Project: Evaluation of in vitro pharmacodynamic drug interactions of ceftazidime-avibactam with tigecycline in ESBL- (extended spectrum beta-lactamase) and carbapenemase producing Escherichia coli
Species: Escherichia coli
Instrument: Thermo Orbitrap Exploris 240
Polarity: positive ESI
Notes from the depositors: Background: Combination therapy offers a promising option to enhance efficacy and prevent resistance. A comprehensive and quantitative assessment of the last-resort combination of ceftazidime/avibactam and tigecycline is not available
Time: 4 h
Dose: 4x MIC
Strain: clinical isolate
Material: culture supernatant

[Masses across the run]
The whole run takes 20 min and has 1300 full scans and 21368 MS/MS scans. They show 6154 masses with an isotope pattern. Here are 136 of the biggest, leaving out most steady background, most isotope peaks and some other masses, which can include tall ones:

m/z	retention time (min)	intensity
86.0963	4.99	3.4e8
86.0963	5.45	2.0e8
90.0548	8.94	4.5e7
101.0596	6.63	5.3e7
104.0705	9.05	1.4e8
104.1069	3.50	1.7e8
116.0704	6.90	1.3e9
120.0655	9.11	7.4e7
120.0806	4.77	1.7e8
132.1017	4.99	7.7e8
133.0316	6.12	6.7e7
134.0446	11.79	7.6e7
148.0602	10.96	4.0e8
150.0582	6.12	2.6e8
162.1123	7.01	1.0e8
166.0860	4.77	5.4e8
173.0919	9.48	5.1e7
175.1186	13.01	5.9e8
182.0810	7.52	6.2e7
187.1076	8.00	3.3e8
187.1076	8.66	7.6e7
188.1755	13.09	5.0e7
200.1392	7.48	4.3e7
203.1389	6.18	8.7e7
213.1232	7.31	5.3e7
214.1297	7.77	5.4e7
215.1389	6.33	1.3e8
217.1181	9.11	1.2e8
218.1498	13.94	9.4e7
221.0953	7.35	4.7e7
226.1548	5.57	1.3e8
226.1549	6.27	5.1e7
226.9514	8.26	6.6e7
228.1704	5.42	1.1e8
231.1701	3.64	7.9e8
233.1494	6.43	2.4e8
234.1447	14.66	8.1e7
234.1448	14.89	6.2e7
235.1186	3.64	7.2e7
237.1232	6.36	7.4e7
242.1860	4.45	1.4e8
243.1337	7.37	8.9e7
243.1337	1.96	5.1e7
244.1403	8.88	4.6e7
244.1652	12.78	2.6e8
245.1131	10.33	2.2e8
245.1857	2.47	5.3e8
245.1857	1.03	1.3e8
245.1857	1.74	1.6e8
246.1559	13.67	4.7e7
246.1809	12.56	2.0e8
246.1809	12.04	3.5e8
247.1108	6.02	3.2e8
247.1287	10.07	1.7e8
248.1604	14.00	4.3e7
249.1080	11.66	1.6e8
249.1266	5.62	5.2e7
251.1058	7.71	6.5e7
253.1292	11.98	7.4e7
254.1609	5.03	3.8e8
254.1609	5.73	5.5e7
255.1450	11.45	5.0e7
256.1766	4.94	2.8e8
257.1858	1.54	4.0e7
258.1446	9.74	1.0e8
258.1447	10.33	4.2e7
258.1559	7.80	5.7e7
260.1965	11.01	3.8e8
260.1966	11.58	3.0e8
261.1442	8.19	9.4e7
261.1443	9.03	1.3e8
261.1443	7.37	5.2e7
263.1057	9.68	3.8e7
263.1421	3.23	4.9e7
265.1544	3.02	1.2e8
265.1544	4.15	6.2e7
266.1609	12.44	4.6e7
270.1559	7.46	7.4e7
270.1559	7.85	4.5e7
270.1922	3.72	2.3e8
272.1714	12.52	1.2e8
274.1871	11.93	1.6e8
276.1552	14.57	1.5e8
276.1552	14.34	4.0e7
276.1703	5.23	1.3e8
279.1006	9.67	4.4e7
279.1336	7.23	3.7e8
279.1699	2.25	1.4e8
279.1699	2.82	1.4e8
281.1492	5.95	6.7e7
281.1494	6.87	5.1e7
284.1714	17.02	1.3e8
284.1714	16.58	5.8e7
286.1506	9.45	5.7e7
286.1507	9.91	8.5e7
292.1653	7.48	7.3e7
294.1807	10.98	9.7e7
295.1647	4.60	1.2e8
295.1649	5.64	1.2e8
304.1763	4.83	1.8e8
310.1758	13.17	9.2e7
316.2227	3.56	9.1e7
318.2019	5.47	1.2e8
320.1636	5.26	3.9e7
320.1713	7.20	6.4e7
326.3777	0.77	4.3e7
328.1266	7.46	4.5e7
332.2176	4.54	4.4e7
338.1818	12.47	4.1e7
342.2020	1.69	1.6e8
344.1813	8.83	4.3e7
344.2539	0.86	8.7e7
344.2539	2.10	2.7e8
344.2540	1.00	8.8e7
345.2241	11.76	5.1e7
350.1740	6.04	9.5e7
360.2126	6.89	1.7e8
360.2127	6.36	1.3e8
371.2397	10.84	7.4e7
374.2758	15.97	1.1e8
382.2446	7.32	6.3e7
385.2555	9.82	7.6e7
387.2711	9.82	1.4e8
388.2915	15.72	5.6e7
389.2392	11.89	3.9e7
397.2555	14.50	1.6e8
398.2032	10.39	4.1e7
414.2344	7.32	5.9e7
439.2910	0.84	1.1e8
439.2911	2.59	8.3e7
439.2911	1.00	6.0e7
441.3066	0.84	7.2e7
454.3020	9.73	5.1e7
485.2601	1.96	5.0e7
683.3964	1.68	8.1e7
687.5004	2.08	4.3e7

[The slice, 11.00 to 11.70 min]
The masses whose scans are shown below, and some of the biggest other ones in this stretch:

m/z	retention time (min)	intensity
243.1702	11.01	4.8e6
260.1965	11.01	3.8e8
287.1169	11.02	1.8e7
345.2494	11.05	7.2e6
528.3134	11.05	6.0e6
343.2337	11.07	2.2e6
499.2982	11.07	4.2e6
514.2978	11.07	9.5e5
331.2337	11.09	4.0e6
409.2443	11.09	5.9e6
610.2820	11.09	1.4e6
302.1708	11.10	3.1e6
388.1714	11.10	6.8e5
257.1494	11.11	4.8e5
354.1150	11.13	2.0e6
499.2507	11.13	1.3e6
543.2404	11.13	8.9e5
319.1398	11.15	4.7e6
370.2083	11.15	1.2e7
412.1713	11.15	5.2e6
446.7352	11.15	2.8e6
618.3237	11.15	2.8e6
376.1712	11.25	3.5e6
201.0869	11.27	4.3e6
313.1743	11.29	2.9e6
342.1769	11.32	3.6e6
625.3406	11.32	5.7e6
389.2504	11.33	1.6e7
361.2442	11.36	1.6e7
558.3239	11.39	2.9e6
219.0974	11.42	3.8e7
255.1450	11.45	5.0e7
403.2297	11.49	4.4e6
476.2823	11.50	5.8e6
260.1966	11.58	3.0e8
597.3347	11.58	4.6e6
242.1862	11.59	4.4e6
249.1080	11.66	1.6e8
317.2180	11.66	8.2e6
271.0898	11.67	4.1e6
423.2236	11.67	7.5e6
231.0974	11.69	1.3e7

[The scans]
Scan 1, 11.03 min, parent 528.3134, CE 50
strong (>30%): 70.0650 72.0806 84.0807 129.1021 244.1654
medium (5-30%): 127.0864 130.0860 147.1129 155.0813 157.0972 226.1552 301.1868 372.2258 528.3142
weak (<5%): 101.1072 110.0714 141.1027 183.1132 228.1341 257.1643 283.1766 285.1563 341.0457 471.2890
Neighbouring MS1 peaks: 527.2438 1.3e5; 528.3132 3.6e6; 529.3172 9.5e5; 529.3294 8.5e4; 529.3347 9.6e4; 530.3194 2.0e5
Ion C23H42N7O7+, likely [M+H]+ of C23H41N7O7; structure open. Likely class: Polypeptides.
Peak formulas, by exact mass: m/z 528.3142 C23H42N7O7+ (precursor) | m/z 372.2258 C18H32N2O6+• | m/z 301.1868 C13H25N4O4+ | m/z 244.1654 C11H22N3O3+ | m/z 226.1552 C11H20N3O2+ | m/z 157.0972 C7H13N2O2+ | m/z 155.0813 C7H11N2O2+ | m/z 147.1129 C6H15N2O2+ | m/z 130.0860 C6H12NO2+ | m/z 129.1021 C6H13N2O+ | m/z 127.0864 C6H11N2O+ | m/z 84.0807 C5H10N+ | m/z 72.0806 C4H10N+ | m/z 70.0650 C4H8N+

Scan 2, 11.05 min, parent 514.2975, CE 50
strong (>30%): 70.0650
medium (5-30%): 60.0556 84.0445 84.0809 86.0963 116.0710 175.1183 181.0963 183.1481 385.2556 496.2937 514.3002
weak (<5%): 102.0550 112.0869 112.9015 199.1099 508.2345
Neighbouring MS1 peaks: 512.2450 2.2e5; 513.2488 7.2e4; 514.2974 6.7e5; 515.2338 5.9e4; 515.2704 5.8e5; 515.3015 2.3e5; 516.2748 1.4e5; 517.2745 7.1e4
Ion C22H40N7O7+, likely [M+H]+ of C22H39N7O7; structure open. Likely class: Polypeptides.
Peak formulas, by exact mass: m/z 514.3002 C22H40N7O7+ (precursor) | m/z 385.2556 C17H33N6O4+ | m/z 181.0963 C9H13N2O2+ | m/z 175.1183 C6H15N4O2+ | m/z 116.0710 C5H10NO2+ | m/z 112.0869 C5H10N3+ | m/z 102.0550 C4H8NO2+ | m/z 86.0963 C5H12N+ | m/z 84.0809 C5H10N+ | m/z 84.0445 C4H6NO+ | m/z 70.0650 C4H8N+

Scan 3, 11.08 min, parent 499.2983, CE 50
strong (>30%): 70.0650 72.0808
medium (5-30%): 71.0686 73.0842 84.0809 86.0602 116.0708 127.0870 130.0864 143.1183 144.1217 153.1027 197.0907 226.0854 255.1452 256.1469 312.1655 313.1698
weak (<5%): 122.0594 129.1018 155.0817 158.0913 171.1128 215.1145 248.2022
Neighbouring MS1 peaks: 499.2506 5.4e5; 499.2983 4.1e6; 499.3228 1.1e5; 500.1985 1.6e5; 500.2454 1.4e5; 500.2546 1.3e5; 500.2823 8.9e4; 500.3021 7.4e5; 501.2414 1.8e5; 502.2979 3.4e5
Ion C21H39N8O6+, likely [M+H]+ of C21H38N8O6; structure open. Likely class: Polypeptides.
Peak formulas, by exact mass: m/z 255.1452 C11H19N4O3+ | m/z 226.0854 C14H12NO2+ | m/z 153.1027 C8H13N2O+ | m/z 143.1183 C7H15N2O+ | m/z 130.0864 C6H12NO2+ | m/z 129.1018 C6H13N2O+ | m/z 127.0870 C6H11N2O+ | m/z 116.0708 C5H10NO2+ | m/z 86.0602 C4H8NO+ | m/z 84.0809 C5H10N+ | m/z 72.0808 C4H10N+ | m/z 70.0650 C4H8N+

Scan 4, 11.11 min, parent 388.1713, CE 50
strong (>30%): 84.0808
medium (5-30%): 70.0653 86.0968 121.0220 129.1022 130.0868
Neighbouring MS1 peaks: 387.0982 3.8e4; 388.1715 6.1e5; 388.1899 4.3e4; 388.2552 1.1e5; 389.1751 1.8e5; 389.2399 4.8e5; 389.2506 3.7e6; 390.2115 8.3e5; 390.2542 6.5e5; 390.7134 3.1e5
Tentative formulas, best first: C16H26N3O8+, score 0.67. Under C16H26N3O8+: fragments: 130.0868 C6H12NO2+, 129.1022 C6H13N2O+, 86.0968 C5H12N+, 84.0808 C5H10N+, 70.0653 C4H8N+.

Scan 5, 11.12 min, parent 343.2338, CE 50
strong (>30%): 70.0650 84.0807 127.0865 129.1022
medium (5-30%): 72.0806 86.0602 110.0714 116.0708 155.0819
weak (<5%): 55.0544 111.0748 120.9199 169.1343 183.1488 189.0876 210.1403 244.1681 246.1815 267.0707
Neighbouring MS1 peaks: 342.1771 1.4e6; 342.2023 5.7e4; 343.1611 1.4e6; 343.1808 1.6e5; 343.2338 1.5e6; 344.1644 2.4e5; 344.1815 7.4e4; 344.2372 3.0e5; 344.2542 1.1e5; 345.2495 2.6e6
Ion C16H31N4O4+, likely [M+H]+ of C16H30N4O4; structure open. Likely class: Carboxylic acids and derivatives.
Ranked candidates for C16H30N4O4 [M+H]+: Lys-Val-Pro, CC(C)C(NC(=O)C(N)CCCCN)C(=O)N1CCCC1C(=O)O (38%) | Val-Lys-Pro, CC(C)C(N)C(=O)NC(CCCCN)C(=O)N1CCCC1C(=O)O (3%) | none of these (59%)
Peak formulas, by exact mass: m/z 189.0876 C7H13N2O4+ | m/z 155.0819 C7H11N2O2+ | m/z 129.1022 C6H13N2O+ | m/z 127.0865 C6H11N2O+ | m/z 116.0708 C5H10NO2+ | m/z 110.0714 C5H8N3+ | m/z 86.0602 C4H8NO+ | m/z 84.0807 C5H10N+ | m/z 72.0806 C4H10N+ | m/z 70.0650 C4H8N+

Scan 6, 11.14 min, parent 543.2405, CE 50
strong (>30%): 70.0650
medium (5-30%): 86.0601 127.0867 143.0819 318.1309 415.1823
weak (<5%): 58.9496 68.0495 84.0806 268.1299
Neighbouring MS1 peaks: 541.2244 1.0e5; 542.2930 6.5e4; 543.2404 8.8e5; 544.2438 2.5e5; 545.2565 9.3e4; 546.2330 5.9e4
Ion C22H35N6O10+, likely [M+H]+ of C22H34N6O10; structure open. Likely class: Polypeptides.
Peak formulas, by exact mass: m/z 415.1823 C17H27N4O8+ | m/z 318.1309 C14H22O8+• | m/z 143.0819 C6H11N2O2+ | m/z 127.0867 C6H11N2O+ | m/z 86.0601 C4H8NO+ | m/z 84.0806 C5H10N+ | m/z 70.0650 C4H8N+

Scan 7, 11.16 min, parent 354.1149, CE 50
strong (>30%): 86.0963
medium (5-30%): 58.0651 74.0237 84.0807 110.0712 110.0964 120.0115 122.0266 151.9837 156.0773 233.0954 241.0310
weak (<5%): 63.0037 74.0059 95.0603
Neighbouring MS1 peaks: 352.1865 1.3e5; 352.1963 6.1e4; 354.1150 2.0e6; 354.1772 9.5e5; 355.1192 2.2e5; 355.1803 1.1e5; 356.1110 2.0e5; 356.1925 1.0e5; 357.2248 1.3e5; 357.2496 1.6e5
Ion C12H24N3O5S2+, likely [M+H]+ of C12H23N3O5S2; structure open. Likely class: Carboxylic acids and derivatives.
Ranked candidates for C12H23N3O5S2 [M+H]+: CCC(C)C(N)C(=O)NC(CSSCC(N)C(=O)O)C(=O)O (in silico) (6%) | CC(C)CC(N)C(=O)NC(CSSCC(N)C(=O)O)C(=O)O (in silico) (6%) | none of these (88%)
Peak formulas, by exact mass: m/z 241.0310 C6H13N2O4S2+ | m/z 233.0954 C9H17N2O3S+ | m/z 156.0773 C6H10N3O2+ | m/z 151.9837 C3H6NO2S2+ | m/z 122.0266 C3H8NO2S+ | m/z 120.0115 C3H6NO2S+ | m/z 110.0964 C7H12N+ | m/z 110.0712 C5H8N3+ | m/z 86.0963 C5H12N+ | m/z 84.0807 C5H10N+ | m/z 74.0237 C2H4NO2+ | m/z 58.0651 C3H8N+

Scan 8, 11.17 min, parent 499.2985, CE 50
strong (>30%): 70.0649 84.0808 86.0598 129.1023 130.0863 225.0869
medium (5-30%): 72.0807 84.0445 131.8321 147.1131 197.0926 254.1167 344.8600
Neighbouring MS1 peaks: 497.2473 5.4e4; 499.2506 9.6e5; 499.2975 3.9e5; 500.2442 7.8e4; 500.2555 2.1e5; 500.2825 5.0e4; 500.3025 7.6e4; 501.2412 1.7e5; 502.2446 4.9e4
Ion C21H39N8O6+, likely [M+H]+ of C21H38N8O6; structure open. Likely class: Polypeptides. This scan alone may not settle the call. The spectrum may be mixed.
Peak formulas, by exact mass: m/z 254.1167 C16H16NO2+ | m/z 225.0869 C10H13N2O4+ | m/z 197.0926 C9H13N2O3+ | m/z 147.1131 C6H15N2O2+ | m/z 130.0863 C6H12NO2+ | m/z 129.1023 C6H13N2O+ | m/z 86.0598 C4H8NO+ | m/z 84.0808 C5H10N+ | m/z 84.0445 C4H6NO+ | m/z 72.0807 C4H10N+ | m/z 70.0649 C4H8N+

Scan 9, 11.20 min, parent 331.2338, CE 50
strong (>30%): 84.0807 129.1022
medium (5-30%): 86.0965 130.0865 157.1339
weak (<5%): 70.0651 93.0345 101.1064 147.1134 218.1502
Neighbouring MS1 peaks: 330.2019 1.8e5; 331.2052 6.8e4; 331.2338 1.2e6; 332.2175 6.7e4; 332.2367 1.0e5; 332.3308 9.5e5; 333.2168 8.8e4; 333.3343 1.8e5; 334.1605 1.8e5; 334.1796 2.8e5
Tentatively Lys-Ala-Leu, CC(C)CC(NC(=O)C(C)NC(=O)C(N)CCCCN)C(=O)O or a related isomer (C15H30N4O4, [M+H]+). Likely class: Polypeptides.
Peak formulas, by exact mass: m/z 157.1339 C8H17N2O+ | m/z 147.1134 C6H15N2O2+ | m/z 130.0865 C6H12NO2+ | m/z 129.1022 C6H13N2O+ | m/z 86.0965 C5H12N+ | m/z 84.0807 C5H10N+

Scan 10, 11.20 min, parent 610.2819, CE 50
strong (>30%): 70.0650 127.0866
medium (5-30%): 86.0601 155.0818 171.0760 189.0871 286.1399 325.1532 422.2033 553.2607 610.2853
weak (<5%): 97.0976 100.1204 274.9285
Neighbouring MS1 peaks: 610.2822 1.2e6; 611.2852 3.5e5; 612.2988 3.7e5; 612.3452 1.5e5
Tentatively NCC(=O)N1CCCC1C(=O)N1CC(O)CC1C(=O)NCC(=O)N1CCCC1C(=O)N1CC(O)CC1C(=O)NCC(=O)O or a related isomer (C26H39N7O10, [M+H]+). Likely class: Carboxylic acids and derivatives.
Peak formulas, by exact mass: m/z 610.2853 C26H40N7O10+ (precursor) | m/z 553.2607 C24H37N6O9+ loss of C2H3NO | m/z 422.2033 C19H28N5O6+ | m/z 286.1399 C12H20N3O5+ | m/z 189.0871 C7H13N2O4+ | m/z 171.0760 C7H11N2O3+ | m/z 155.0818 C7H11N2O2+ | m/z 127.0866 C6H11N2O+ | m/z 86.0601 C4H8NO+ | m/z 70.0650 C4H8N+

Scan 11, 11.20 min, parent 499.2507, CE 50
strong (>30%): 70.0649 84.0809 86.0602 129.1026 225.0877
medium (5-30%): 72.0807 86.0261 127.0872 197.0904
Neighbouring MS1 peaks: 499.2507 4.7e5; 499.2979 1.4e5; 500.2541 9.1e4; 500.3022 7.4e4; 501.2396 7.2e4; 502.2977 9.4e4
Best ion formula, uncertain: C21H35N6O8+. Likely class: Polypeptides.
Peak formulas, by exact mass: m/z 197.0904 C7H11N5O2+• | m/z 129.1026 C6H13N2O+ | m/z 127.0872 C6H11N2O+ | m/z 86.0602 C4H8NO+ | m/z 84.0809 C5H10N+ | m/z 72.0807 C4H10N+ | m/z 70.0649 C4H8N+

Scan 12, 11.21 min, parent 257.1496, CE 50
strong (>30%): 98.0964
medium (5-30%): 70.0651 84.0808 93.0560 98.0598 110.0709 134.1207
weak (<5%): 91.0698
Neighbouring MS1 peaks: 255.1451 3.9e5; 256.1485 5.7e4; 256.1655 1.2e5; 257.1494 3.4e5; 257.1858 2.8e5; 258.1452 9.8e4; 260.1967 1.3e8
Ion C12H21N2O4+, likely [M+H]+ of C12H20N2O4; structure open. Likely class: Carboxylic acids and derivatives.
Ranked candidates for C12H20N2O4 [M+H]+: CCC(C)C(NC(=O)CN1CCCC1=O)C(=O)O (10%) | CC(C)CC(NC(=O)C1CCCN1C=O)C(=O)O (in silico) (6%) | CCC(C)C(NC(=O)C1CCCN1C=O)C(=O)O (in silico) (5%) | CC(C)CC(NC(=O)CN1CCCC1=O)C(=O)O (3%) | none of these (76%)
Peak formulas, by exact mass: m/z 98.0964 C6H12N+ | m/z 98.0598 C5H8NO+ | m/z 84.0808 C5H10N+ | m/z 70.0651 C4H8N+

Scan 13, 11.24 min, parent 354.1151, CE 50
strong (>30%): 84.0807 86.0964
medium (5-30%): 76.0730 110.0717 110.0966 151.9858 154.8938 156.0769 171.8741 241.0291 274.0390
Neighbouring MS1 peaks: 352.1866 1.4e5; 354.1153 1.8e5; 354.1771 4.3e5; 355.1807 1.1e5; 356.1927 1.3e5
Ion C12H24N3O5S2+, likely [M+H]+ of C12H23N3O5S2; structure open. Likely class: Carboxylic acids and derivatives. This scan alone may not settle the call. The spectrum may be mixed.
Ranked candidates for C12H23N3O5S2 [M+H]+: CCC(C)C(N)C(=O)NC(CSSCC(N)C(=O)O)C(=O)O (in silico) (6%) | CC(C)CC(N)C(=O)NC(CSSCC(N)C(=O)O)C(=O)O (in silico) (6%) | none of these (88%)
Peak formulas, by exact mass: m/z 156.0769 C6H10N3O2+ | m/z 110.0966 C7H12N+ | m/z 110.0717 C5H8N3+ | m/z 86.0964 C5H12N+ | m/z 84.0807 C5H10N+

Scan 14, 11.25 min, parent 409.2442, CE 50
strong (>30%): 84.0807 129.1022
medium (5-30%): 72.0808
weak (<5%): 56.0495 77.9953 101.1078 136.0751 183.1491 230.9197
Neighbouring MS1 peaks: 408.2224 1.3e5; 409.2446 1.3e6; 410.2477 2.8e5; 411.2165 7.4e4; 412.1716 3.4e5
Tentatively Lys-Val-Tyr, CC(C)C(NC(=O)C(N)CCCCN)C(=O)NC(Cc1ccc(O)cc1)C(=O)O or a related isomer (C20H32N4O5, [M+H]+).
Peak formulas, by exact mass: m/z 183.1491 C10H19N2O+ | m/z 129.1022 C6H13N2O+ | m/z 84.0807 C5H10N+ | m/z 72.0808 C4H10N+

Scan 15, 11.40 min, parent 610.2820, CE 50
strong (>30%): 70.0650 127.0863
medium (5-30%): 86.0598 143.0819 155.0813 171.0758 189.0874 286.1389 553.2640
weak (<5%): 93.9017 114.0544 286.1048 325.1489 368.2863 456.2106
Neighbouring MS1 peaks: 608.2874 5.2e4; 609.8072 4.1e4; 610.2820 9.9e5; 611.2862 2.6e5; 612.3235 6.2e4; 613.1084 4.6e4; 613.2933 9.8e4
Tentatively NCC(=O)N1CCCC1C(=O)N1CC(O)CC1C(=O)NCC(=O)N1CCCC1C(=O)N1CC(O)CC1C(=O)NCC(=O)O or a related isomer (C26H39N7O10, [M+H]+). Likely class: Carboxylic acids and derivatives.
Peak formulas, by exact mass: m/z 325.1489 C13H25O9+ | m/z 286.1389 C12H20N3O5+ | m/z 171.0758 C7H11N2O3+ | m/z 155.0813 C7H11N2O2+ | m/z 143.0819 C6H11N2O2+ | m/z 127.0863 C6H11N2O+ | m/z 86.0598 C4H8NO+ | m/z 70.0650 C4H8N+

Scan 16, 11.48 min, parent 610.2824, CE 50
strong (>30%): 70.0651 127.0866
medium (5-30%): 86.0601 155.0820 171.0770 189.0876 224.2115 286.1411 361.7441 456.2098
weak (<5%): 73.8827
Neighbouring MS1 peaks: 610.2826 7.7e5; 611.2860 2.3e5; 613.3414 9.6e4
Tentatively NCC(=O)N1CCCC1C(=O)N1CC(O)CC1C(=O)NCC(=O)N1CCCC1C(=O)N1CC(O)CC1C(=O)NCC(=O)O or a related isomer (C26H39N7O10, [M+H]+). Likely class: Carboxylic acids and derivatives.
Peak formulas, by exact mass: m/z 286.1411 C13H16N7O+ | m/z 224.2115 C13H26N3+ | m/z 171.0770 C7H11N2O3+ | m/z 155.0820 C7H11N2O2+ | m/z 127.0866 C6H11N2O+ | m/z 86.0601 C4H8NO+ | m/z 70.0651 C4H8N+

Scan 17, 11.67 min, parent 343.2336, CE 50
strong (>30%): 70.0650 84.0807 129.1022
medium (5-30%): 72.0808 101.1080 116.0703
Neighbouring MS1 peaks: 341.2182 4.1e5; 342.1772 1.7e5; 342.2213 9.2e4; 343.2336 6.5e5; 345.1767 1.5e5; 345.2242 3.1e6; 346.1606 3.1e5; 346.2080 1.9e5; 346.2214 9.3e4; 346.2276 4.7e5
Tentatively Lys-Val-Pro, CC(C)C(NC(=O)C(N)CCCCN)C(=O)N1CCCC1C(=O)O or a related isomer (C16H30N4O4, [M+H]+). Likely class: Carboxylic acids and derivatives.
Ranked candidates for C16H30N4O4 [M+H]+: Lys-Val-Pro, CC(C)C(NC(=O)C(N)CCCCN)C(=O)N1CCCC1C(=O)O (38%) | Val-Lys-Pro, CC(C)C(N)C(=O)NC(CCCCN)C(=O)N1CCCC1C(=O)O (3%) | none of these (59%)
Peak formulas, by exact mass: m/z 129.1022 C6H13N2O+ | m/z 116.0703 C5H10NO2+ | m/z 101.1080 C5H13N2+ | m/z 84.0807 C5H10N+ | m/z 72.0808 C4H10N+ | m/z 70.0650 C4H8N+

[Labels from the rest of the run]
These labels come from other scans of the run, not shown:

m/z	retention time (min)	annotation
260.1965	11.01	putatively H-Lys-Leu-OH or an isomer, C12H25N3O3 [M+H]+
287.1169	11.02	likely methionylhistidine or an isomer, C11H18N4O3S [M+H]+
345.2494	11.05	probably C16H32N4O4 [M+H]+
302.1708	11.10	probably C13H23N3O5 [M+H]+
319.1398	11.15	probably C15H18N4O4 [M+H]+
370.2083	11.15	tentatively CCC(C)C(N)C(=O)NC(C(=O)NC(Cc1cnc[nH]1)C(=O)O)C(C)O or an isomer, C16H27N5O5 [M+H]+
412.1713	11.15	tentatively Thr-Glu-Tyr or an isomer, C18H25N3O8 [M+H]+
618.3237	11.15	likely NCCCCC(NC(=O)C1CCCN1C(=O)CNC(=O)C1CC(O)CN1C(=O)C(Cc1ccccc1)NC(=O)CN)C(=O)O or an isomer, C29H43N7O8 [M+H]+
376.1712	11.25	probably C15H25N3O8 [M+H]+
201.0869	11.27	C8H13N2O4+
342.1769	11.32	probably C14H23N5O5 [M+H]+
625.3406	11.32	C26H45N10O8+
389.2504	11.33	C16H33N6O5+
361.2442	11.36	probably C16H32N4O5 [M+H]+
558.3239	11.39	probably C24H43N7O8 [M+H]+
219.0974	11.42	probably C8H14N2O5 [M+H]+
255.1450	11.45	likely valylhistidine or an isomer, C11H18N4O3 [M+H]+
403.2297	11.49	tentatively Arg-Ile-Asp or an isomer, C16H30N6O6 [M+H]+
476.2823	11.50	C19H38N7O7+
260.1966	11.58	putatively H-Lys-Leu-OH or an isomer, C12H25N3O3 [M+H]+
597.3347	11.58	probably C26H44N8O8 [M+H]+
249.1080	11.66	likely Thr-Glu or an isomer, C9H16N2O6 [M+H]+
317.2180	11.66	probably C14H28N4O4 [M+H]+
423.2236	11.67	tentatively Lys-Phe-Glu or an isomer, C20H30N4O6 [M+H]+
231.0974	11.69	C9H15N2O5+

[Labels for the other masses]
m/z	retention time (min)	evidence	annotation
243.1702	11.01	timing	probably [M+H-NH3]+ of the molecule that gives 260.1965 (putatively H-Lys-Leu-OH or an isomer)
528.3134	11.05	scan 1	probably C23H41N7O7 [M+H]+
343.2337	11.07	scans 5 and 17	tentatively Lys-Val-Pro or an isomer, C16H30N4O4 [M+H]+
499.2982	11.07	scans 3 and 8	probably C21H38N8O6 [M+H]+
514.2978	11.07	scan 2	probably C22H39N7O7 [M+H]+
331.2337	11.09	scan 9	tentatively Lys-Ala-Leu or an isomer, C15H30N4O4 [M+H]+
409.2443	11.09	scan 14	tentatively Lys-Val-Tyr or an isomer, C20H32N4O5 [M+H]+
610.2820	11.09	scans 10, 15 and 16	tentatively NCC(=O)N1CCCC1C(=O)N1CC(O)CC1C(=O)NCC(=O)N1CCCC1C(=O)N1CC(O)CC1C(=O)NCC(=O)O or an isomer, C26H39N7O10 [M+H]+
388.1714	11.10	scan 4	unknown
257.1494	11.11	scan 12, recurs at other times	probably C12H20N2O4 [M+H]+ (perhaps background, or a peak's tail)
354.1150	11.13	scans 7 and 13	probably C12H23N3O5S2 [M+H]+
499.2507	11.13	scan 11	tentatively C21H35N6O8+
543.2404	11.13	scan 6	probably C22H34N6O10 [M+H]+
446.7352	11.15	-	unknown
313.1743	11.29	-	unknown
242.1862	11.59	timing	probably [M+H-H2O]+ of the molecule that gives 260.1966 (putatively H-Lys-Leu-OH or an isomer)
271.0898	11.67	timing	probably [M+Na]+ of the molecule that gives 249.1080 (likely Thr-Glu or an isomer)

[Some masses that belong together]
- At 11.01 min, 2 masses probably come from one molecule, putatively H-Lys-Leu-OH or an isomer (C12H25N3O3): 260.1965 [M+H]+ and 243.1702 [M+H-NH3]+.
- At 11.58 min, 2 masses probably come from one molecule, putatively H-Lys-Leu-OH or an isomer (C12H25N3O3): 260.1966 [M+H]+ and 242.1862 [M+H-H2O]+.
- At 11.66 min, 2 masses probably come from one molecule, likely Thr-Glu or an isomer (C9H16N2O6): 249.1080 [M+H]+ and 271.0898 [M+Na]+.